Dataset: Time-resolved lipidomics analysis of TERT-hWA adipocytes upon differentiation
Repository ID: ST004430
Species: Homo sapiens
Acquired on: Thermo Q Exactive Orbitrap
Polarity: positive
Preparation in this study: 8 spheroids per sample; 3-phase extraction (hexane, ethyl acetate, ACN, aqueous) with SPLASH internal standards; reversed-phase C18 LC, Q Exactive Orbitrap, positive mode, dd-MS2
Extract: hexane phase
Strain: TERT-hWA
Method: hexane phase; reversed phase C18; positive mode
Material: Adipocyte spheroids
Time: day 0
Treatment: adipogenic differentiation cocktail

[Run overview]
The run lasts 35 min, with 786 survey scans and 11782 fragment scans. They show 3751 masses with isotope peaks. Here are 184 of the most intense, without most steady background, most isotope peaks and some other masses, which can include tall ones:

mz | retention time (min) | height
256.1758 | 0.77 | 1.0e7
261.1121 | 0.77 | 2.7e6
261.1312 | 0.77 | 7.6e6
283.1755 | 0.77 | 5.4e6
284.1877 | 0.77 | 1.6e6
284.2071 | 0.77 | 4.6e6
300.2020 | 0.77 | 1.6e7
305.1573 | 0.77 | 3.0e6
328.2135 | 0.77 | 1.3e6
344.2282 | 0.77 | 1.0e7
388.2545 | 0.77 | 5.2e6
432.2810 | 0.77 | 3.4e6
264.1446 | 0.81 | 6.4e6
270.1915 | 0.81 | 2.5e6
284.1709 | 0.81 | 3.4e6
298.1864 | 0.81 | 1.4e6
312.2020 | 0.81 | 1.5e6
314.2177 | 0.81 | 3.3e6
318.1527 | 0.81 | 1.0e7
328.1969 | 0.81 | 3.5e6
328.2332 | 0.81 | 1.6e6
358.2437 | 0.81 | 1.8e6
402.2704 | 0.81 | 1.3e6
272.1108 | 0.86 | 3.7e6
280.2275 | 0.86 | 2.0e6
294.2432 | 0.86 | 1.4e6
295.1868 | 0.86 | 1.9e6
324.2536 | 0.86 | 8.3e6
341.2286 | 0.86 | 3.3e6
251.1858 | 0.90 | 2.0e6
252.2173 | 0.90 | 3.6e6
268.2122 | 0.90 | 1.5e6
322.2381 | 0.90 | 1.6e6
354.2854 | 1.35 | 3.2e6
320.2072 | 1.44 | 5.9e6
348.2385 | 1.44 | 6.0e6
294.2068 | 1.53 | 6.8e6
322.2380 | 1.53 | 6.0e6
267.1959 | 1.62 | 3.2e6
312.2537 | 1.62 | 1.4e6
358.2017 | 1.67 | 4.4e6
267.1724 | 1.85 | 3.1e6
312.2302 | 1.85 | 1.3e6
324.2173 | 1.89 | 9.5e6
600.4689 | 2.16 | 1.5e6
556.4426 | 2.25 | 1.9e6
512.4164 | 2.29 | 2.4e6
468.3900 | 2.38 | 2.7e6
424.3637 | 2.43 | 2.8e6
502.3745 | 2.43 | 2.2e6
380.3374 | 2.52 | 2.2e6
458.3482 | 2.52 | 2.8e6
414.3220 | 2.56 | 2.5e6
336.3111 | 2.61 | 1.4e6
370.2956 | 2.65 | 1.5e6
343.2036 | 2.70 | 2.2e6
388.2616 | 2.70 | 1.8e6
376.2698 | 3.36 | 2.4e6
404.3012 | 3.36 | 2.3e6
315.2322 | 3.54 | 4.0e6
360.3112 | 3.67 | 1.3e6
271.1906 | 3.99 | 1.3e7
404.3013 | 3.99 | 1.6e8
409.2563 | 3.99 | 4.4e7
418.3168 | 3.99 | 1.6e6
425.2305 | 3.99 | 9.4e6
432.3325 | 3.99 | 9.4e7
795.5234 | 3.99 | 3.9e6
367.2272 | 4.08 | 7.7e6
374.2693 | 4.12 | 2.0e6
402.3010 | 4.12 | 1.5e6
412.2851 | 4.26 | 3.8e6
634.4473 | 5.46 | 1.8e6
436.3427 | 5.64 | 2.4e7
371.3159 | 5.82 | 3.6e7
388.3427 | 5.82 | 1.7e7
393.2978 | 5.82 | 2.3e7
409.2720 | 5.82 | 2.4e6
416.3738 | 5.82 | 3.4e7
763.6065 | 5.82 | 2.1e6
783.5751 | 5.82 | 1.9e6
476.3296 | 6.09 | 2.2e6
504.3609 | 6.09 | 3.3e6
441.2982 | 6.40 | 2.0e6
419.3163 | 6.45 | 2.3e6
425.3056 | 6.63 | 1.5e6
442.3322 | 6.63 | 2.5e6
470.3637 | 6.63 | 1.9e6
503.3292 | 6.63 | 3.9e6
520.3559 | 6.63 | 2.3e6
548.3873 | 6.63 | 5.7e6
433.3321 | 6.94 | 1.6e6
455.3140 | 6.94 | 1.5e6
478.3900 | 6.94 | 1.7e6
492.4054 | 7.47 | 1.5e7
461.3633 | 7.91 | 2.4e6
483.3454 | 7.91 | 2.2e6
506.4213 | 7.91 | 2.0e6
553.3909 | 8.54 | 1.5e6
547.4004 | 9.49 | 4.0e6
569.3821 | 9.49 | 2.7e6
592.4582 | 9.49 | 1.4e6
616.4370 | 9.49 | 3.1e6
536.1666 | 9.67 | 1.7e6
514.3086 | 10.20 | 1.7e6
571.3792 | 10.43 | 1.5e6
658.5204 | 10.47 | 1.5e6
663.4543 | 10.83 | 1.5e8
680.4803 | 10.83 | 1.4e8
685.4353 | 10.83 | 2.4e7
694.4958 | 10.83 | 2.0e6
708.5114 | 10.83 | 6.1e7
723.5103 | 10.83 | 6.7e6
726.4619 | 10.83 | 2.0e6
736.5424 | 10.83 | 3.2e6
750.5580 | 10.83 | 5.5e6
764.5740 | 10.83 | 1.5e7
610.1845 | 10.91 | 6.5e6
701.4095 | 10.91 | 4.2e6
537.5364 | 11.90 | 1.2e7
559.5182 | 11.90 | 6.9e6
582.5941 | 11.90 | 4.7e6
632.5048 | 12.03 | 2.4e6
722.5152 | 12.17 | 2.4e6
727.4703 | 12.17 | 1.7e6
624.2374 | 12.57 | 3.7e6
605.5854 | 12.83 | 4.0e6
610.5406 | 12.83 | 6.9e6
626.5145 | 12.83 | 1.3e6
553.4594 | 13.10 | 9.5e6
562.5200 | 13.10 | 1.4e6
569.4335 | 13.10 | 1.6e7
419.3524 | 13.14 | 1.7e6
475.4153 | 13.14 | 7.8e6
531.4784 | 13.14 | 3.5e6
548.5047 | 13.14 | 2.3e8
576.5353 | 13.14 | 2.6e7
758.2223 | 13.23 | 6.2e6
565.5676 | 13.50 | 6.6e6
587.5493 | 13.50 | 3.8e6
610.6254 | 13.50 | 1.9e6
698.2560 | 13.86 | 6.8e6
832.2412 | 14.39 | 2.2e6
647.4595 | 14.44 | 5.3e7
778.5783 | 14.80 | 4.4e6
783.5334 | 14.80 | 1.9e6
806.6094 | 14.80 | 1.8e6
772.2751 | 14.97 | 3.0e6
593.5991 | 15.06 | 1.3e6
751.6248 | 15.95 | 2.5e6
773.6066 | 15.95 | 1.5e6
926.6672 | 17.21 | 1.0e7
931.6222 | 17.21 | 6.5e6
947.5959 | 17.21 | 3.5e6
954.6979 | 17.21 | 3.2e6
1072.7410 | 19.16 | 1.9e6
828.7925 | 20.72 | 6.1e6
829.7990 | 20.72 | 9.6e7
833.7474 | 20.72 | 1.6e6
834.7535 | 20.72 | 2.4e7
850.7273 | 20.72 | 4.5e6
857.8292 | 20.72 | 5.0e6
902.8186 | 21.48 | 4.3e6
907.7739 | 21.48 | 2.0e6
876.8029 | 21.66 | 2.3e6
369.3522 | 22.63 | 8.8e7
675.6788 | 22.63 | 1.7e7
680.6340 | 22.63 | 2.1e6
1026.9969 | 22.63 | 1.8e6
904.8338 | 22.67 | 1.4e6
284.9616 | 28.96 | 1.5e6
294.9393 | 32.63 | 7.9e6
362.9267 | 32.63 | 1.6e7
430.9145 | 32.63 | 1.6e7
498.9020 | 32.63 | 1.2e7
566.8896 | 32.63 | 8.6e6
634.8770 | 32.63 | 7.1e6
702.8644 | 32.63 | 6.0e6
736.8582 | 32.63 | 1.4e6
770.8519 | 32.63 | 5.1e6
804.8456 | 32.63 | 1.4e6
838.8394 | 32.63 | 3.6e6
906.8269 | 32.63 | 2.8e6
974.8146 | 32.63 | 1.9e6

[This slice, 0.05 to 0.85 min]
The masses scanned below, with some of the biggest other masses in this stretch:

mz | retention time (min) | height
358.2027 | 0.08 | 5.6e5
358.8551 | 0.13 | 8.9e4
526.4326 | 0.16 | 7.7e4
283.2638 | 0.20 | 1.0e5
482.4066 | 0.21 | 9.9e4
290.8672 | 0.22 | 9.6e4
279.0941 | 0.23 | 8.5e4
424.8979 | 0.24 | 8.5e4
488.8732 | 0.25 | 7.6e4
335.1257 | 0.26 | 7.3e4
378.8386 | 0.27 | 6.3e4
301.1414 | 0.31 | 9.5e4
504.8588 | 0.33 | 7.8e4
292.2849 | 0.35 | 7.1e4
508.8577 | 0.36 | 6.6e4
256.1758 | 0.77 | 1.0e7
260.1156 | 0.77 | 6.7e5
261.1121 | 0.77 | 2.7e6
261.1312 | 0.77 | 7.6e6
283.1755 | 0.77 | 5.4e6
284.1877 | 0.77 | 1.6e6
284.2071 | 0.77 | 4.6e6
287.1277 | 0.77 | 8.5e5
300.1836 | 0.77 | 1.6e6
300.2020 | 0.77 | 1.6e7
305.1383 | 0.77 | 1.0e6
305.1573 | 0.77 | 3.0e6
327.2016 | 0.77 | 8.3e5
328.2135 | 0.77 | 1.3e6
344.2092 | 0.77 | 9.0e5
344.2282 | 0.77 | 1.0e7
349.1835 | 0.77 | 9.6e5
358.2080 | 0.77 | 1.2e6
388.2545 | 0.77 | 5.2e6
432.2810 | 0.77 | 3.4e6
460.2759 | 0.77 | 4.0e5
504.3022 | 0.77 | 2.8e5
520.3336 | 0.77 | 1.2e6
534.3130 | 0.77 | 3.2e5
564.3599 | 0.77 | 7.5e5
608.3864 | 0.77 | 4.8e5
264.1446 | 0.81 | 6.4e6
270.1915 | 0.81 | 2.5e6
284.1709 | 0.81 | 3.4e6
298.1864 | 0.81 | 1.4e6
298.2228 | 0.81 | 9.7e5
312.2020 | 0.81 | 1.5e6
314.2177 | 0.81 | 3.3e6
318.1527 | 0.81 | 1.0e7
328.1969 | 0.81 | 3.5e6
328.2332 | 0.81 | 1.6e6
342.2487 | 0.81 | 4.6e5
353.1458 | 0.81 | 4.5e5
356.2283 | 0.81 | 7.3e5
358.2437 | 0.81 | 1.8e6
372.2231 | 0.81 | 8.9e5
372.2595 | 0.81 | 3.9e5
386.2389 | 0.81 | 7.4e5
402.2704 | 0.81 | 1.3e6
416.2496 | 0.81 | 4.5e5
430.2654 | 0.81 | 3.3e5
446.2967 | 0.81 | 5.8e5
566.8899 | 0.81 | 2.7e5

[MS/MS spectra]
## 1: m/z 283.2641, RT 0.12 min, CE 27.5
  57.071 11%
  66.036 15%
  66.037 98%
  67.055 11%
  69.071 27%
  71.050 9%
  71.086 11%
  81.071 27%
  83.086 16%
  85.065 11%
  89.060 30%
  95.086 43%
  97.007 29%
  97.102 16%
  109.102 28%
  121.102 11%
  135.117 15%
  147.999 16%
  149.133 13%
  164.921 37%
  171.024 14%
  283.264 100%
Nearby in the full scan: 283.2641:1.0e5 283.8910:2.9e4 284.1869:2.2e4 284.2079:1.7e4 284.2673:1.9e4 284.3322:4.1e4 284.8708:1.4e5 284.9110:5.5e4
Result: Ion C18H35O2+, likely [M+H]+ of C18H34O2; structure open. Estimated probability 0.88.

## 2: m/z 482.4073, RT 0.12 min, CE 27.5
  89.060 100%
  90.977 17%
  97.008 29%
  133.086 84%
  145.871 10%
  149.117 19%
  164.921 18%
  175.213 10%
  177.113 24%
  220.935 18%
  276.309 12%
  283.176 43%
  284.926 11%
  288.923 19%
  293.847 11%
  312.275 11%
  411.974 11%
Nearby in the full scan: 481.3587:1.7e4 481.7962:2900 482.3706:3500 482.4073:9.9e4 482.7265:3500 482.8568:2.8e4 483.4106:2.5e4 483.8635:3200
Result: Ion C25H56NO7+, likely [M+NH4]+ of C25H52O7; structure open. A better scan would help confirm this. Estimated probability 0.91.
Structure candidates for C25H52O7 [M+NH4]+, most likely first: CCCCCCCCCCCCCOCCOCCOCCOCCOCCOCCO, p=0.21; CCCCCCCCCCCC(C)OCCOCCOCCOCCOCCOCCO (in silico), p=0.05; none of these, p=0.74

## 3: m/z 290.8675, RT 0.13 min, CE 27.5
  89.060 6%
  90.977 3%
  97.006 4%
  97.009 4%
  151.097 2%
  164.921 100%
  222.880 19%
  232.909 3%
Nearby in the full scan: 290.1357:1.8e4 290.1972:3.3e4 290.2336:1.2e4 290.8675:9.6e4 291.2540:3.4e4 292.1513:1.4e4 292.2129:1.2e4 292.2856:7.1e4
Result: Reads as inorganic or metal-containing ion. Estimated probability 0.80.

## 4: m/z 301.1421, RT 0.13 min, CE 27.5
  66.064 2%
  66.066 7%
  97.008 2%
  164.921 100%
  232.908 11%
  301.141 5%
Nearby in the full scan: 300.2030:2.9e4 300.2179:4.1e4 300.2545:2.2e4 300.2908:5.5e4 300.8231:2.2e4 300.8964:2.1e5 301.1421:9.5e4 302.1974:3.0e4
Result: Ion formula C16H22NaO4+; adduct and structure open. This ion alone may not settle the call. Some main peaks are unassigned, so the spectrum may be mixed. The spectrum may be mixed.

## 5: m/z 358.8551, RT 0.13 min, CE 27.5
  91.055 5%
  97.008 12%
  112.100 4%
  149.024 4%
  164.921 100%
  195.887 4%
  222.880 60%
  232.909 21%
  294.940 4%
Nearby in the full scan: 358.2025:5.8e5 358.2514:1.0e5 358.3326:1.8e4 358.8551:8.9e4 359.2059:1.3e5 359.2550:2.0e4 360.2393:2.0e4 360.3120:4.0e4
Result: Reads as inorganic or metal-containing ion. Estimated probability 0.80. The spectrum may be mixed.

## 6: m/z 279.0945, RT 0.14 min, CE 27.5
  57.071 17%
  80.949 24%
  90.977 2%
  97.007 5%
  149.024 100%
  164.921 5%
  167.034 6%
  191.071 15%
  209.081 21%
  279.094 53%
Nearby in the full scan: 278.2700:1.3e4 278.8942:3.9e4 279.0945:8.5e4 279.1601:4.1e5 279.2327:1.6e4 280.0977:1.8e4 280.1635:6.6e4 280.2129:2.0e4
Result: Best ion formula, uncertain: C18H16OP+. Some main peaks are unassigned, so the spectrum may be mixed. The spectrum may be mixed.

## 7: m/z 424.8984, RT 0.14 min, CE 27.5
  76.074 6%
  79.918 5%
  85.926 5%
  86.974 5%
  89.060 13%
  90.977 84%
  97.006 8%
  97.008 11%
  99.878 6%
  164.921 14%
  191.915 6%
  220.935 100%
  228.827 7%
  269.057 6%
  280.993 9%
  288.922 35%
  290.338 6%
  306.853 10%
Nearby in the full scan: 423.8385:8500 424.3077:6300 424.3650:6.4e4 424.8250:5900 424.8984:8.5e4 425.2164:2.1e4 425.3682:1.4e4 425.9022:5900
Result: Reads as inorganic or metal-containing ion. A better scan would help confirm this. Estimated probability 0.78.

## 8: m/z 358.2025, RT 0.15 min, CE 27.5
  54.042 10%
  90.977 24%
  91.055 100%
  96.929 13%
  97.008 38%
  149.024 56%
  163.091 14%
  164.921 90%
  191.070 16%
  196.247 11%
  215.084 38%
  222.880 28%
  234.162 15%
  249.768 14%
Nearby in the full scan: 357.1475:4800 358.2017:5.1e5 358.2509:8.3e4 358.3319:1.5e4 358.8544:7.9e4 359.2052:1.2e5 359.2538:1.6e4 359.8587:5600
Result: Best ion formula, uncertain: C21H28NO4+. A better scan would help confirm this. Some main peaks are unassigned, so the spectrum may be mixed.

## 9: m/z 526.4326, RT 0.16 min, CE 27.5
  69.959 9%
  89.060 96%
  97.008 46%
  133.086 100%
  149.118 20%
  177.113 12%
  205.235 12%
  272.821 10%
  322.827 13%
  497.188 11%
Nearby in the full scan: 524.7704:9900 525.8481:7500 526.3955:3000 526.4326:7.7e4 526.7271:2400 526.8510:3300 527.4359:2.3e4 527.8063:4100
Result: Ion C27H60NO8+, likely [M+NH4]+ of C27H56O8; structure open. Estimated probability 0.88.
Structure candidates for C27H56O8 [M+NH4]+, most likely first: CCCCCCCCCCCCCOCCOCCOCCOCCOCCOCCOCCO, p=0.27; CC(C)CCCCCCCCCCOCCOCCOCCOCCOCCOCCOCCO, p=0.07; CCCCCCCCCCCC(C)OCCOCCOCCOCCOCCOCCOCCO (in silico), p=0.04; none of these, p=0.62

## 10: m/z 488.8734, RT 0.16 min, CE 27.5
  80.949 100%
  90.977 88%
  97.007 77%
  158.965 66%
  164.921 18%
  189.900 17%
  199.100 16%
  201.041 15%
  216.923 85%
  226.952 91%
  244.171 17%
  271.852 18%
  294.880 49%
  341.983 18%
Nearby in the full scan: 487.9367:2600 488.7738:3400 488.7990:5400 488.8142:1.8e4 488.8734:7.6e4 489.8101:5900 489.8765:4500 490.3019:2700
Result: Reads as inorganic or metal-containing ion. Estimated probability 0.80.

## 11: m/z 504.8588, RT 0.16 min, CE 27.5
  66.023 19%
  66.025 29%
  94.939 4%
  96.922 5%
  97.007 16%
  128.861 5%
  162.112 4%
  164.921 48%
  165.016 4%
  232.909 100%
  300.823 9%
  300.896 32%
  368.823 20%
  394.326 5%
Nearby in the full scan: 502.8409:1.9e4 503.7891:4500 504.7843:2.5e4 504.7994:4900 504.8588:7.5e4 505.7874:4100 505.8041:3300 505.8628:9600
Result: Reads as inorganic or metal-containing ion. Estimated probability 0.80.

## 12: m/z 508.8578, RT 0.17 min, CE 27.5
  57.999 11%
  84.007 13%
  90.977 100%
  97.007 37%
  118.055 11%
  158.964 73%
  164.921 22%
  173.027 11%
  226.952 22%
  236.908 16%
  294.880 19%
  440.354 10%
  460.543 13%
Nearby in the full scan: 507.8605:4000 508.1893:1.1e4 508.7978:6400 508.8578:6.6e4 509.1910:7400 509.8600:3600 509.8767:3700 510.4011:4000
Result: Reads as inorganic or metal-containing ion. Estimated probability 0.80.

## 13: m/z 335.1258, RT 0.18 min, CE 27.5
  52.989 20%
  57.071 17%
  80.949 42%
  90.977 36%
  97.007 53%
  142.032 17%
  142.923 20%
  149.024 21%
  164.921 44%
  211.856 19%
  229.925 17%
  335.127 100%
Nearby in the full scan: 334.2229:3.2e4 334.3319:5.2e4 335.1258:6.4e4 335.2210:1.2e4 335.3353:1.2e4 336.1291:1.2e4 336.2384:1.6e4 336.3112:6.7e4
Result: Ion formula C19H20NaO4+; adduct and structure open. This ion alone may not settle the call. Some main peaks are unassigned, so the spectrum may be mixed.

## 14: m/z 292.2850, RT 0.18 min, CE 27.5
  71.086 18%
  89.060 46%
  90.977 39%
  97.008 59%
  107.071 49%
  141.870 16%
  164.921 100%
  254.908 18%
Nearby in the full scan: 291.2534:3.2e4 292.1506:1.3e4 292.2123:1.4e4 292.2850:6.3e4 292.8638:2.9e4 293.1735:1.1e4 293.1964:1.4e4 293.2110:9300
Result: Ion formula C16H38NO3+; adduct and structure open. A better scan would help confirm this. Some main peaks are unassigned, so the spectrum may be mixed.

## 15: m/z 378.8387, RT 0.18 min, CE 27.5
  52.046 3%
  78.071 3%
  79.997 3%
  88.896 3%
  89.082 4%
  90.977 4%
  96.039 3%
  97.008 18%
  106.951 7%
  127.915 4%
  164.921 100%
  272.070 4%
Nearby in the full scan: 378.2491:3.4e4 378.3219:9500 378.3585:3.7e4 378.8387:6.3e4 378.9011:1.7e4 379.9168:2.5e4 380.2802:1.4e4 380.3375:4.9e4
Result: Reads as inorganic or metal-containing ion. A better scan would help confirm this. Estimated probability 0.78. The spectrum may be mixed.

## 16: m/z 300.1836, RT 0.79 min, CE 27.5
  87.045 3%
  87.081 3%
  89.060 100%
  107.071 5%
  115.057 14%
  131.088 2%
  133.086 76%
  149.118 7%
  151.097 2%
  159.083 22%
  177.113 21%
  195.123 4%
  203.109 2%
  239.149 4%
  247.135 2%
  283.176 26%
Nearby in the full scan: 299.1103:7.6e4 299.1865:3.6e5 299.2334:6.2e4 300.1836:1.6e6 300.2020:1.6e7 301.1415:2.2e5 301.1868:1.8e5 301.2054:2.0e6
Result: Ion C12H28NO7+, likely [M+NH4]+ of C12H24O7; structure open. What was isolated is the M+2 isotope of that ion. Estimated probability 0.85. The spectrum may be mixed.

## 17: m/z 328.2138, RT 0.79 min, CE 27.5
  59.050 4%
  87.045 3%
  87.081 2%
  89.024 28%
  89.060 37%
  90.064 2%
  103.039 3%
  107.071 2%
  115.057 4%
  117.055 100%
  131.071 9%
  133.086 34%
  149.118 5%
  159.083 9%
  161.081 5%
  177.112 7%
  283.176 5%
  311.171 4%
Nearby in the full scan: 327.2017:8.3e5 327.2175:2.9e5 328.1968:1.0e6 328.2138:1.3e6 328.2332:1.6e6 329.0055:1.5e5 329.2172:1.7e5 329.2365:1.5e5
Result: By mass alone: 133.086 C6H13O3+, 131.071 C6H11O3+, 117.055 C5H9O3+, 89.060 C4H9O2+, 89.024 C3H5O3+. Often a marker: 133.086 (polyethylene glycol unit), 89.060 (polyethylene glycol unit); isomers are possible. The spectrum may be mixed.

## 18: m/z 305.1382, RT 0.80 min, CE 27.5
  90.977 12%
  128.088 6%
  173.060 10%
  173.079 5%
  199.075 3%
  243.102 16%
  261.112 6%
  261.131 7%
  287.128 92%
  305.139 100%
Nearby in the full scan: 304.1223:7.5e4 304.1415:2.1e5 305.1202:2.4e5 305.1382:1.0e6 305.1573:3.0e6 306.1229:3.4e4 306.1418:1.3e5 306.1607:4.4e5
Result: Formula candidates: C17H21O5+ 0.84. If right, neutral C17H20O5, [M+H]+. Losses from the precursor: H2O to 287.128. The spectrum may be mixed.

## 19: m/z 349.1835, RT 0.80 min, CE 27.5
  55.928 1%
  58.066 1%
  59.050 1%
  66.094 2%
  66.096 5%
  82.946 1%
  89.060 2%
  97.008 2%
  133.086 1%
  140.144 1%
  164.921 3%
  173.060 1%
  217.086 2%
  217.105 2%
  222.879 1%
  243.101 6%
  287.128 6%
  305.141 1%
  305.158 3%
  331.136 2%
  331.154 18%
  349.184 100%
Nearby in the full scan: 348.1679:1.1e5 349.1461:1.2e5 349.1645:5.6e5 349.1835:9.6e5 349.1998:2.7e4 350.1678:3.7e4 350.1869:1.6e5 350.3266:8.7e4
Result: Ion formula C14H30NaO8+; adduct and structure open.

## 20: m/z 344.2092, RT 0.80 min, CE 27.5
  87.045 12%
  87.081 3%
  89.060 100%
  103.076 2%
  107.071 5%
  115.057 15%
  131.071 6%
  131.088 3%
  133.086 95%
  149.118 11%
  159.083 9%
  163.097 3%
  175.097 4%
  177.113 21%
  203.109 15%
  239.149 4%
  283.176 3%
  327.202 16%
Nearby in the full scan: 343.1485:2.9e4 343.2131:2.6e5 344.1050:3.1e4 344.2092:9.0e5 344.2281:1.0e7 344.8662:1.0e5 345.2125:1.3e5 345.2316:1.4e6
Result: By mass alone: 149.118 C7H17O3+, 133.086 C6H13O3+, 131.071 C6H11O3+, 107.071 C4H11O3+. Often a marker: 133.086 (polyethylene glycol unit); isomers are possible. The spectrum may be mixed.

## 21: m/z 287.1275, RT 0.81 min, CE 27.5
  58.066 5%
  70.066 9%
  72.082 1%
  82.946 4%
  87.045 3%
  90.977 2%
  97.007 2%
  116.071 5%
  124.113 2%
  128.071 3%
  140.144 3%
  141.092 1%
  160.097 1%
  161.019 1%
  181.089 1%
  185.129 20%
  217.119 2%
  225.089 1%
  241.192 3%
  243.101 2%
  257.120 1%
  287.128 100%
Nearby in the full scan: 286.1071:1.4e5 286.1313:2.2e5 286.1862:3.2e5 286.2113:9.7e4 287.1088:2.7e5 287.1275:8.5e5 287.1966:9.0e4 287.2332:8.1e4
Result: By mass alone: 140.144 C9H18N+, 128.071 C6H10NO2+, 124.113 C8H14N+, 116.071 C5H10NO2+.

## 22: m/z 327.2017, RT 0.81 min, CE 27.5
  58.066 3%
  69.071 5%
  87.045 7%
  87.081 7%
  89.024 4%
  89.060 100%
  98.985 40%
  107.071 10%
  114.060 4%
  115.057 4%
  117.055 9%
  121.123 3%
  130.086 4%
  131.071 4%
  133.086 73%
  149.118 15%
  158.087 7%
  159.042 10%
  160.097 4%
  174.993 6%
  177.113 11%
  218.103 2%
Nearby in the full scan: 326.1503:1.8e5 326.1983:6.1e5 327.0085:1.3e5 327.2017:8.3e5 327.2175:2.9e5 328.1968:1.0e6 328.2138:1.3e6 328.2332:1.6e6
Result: Appears at about the same time as scan 19, and the two masses fit one molecule, C14H30O8, as [M+Na]+ there and [M+H]+ here. [M+H]+ of C14H30O8: heptaethylene glycol, OCCOCCOCCOCCOCCOCCOCCO. Estimated probability 0.90. Likely class: Organooxygen compounds.
Structure candidates for C14H30O8 [M+H]+, most likely first: heptaethylene glycol, OCCOCCOCCOCCOCCOCCOCCO, p=0.90; none of these, p=0.10

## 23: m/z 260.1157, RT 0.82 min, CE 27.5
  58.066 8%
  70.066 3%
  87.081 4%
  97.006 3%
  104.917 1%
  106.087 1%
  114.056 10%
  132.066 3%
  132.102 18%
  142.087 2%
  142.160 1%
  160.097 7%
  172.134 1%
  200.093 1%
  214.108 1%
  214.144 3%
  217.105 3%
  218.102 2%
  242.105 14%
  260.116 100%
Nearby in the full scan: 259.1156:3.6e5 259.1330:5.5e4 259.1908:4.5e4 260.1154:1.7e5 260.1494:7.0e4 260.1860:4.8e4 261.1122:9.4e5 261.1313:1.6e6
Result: Losses from the precursor: H2O to 242.105. By mass alone: 172.134 C9H18NO2+, 142.087 C7H12NO2+, 132.102 C6H14NO2+, 114.056 C5H8NO2+, 106.087 C4H12NO2+.

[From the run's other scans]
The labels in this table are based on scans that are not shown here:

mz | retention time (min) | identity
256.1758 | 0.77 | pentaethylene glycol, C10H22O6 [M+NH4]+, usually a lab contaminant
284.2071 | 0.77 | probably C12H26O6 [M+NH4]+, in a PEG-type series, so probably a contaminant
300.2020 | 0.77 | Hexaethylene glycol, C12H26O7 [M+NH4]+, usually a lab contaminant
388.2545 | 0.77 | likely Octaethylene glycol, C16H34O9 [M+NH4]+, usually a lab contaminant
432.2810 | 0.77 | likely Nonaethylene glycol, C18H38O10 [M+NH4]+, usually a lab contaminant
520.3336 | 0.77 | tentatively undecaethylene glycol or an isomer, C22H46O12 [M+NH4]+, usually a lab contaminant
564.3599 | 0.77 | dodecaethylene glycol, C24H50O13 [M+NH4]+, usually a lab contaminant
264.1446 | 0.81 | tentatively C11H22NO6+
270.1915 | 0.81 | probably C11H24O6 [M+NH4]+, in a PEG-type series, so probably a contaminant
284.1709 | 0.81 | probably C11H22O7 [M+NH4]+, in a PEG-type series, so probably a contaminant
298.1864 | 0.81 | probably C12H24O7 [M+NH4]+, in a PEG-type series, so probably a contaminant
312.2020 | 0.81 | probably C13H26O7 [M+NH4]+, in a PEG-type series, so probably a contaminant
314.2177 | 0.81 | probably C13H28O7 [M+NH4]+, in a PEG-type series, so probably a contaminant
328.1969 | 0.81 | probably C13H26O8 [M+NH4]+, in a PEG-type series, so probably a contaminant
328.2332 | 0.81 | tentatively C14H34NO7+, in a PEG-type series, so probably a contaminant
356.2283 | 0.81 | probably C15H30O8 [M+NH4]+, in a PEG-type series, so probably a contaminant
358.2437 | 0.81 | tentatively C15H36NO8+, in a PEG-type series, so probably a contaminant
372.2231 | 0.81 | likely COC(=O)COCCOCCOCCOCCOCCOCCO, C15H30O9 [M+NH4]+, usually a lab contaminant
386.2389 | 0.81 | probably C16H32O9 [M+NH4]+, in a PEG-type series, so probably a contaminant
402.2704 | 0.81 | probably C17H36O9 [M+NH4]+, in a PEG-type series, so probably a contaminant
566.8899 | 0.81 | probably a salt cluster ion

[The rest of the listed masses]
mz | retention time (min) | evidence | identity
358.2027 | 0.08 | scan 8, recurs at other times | tentatively C21H28NO4+ (the spectrum may be mixed) (perhaps background, or a peak's tail)
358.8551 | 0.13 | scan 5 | probably an inorganic or metal-containing ion
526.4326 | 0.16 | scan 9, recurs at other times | probably C27H56O8 [M+NH4]+ (perhaps background, or a peak's tail)
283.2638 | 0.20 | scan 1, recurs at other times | probably C18H34O2 [M+H]+ (perhaps background, or a peak's tail)
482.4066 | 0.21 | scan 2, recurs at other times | probably C25H52O7 [M+NH4]+ (perhaps background, or a peak's tail)
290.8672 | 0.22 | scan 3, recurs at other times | probably an inorganic or metal-containing ion (perhaps background, or a peak's tail)
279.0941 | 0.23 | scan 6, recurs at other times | tentatively C18H16OP+ (the spectrum may be mixed) (perhaps background, or a peak's tail)
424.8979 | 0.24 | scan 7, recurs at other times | probably an inorganic or metal-containing ion (perhaps background, or a peak's tail)
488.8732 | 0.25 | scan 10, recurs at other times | probably an inorganic or metal-containing ion (perhaps background, or a peak's tail)
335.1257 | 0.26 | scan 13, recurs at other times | probably C19H20NaO4+ (the spectrum may be mixed) (perhaps background, or a peak's tail)
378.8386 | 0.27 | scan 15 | probably an inorganic or metal-containing ion
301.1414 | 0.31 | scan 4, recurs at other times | probably C16H22NaO4+ (the spectrum may be mixed) (perhaps background, or a peak's tail)
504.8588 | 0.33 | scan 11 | probably an inorganic or metal-containing ion
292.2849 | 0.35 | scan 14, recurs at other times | probably C16H38NO3+ (the spectrum may be mixed) (perhaps background, or a peak's tail)
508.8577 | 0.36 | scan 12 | probably an inorganic or metal-containing ion
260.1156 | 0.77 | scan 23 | unknown
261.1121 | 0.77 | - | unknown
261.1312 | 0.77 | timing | probably [M+Na]+ of the molecule that gives 256.1758 (pentaethylene glycol), usually a lab contaminant
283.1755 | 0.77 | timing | probably [M+H]+ of the molecule that gives 300.2020 (Hexaethylene glycol), usually a lab contaminant
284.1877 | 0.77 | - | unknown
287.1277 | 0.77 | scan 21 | unknown
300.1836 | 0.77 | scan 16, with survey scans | probably an isotope peak of 298.1864
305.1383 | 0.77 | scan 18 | unknown
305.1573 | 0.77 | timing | probably [M+Na]+ of the molecule that gives 300.2020 (Hexaethylene glycol), usually a lab contaminant
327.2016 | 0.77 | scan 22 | heptaethylene glycol, C14H30O8 [M+H]+, usually a lab contaminant
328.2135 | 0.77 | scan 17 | unknown
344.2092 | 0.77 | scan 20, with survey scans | probably an isotope peak of 342.2127
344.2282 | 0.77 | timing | probably [M+NH4]+ of the molecule that gives 327.2016 (heptaethylene glycol), usually a lab contaminant
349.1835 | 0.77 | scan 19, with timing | probably [M+Na]+ of the molecule that gives 327.2016 (heptaethylene glycol), usually a lab contaminant
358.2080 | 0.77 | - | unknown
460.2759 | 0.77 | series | probably a PEG-type polymer or detergent, in a series 44.026 Da apart in neutral mass
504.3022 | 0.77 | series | probably a PEG-type polymer or detergent, in a series 44.026 Da apart in neutral mass
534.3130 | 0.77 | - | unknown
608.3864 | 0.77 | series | probably a PEG-type polymer or detergent, in a series 44.026 Da apart in neutral mass
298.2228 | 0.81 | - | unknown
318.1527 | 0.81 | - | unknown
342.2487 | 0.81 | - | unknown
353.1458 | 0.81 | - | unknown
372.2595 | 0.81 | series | probably a PEG-type polymer or detergent, in a series 44.026 Da apart in neutral mass
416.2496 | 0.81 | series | probably a PEG-type polymer or detergent, in a series 44.026 Da apart in neutral mass
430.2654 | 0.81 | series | probably a PEG-type polymer or detergent, in a series 44.026 Da apart in neutral mass
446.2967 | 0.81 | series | probably a PEG-type polymer or detergent, in a series 44.026 Da apart in neutral mass

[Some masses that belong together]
- At 0.77 min, 3 masses probably come from one molecule, heptaethylene glycol (C14H30O8), usually a lab contaminant: 327.2016 [M+H]+, 349.1835 [M+Na]+ and 344.2282 [M+NH4]+.
- At 0.77 min, 3 masses probably come from one molecule, Hexaethylene glycol (C12H26O7), usually a lab contaminant: 300.2020 [M+NH4]+, 283.1755 [M+H]+ and 305.1573 [M+Na]+.
- At 0.77 min, 2 masses probably come from one molecule, pentaethylene glycol (C10H22O6), usually a lab contaminant: 256.1758 [M+NH4]+ and 261.1312 [M+Na]+.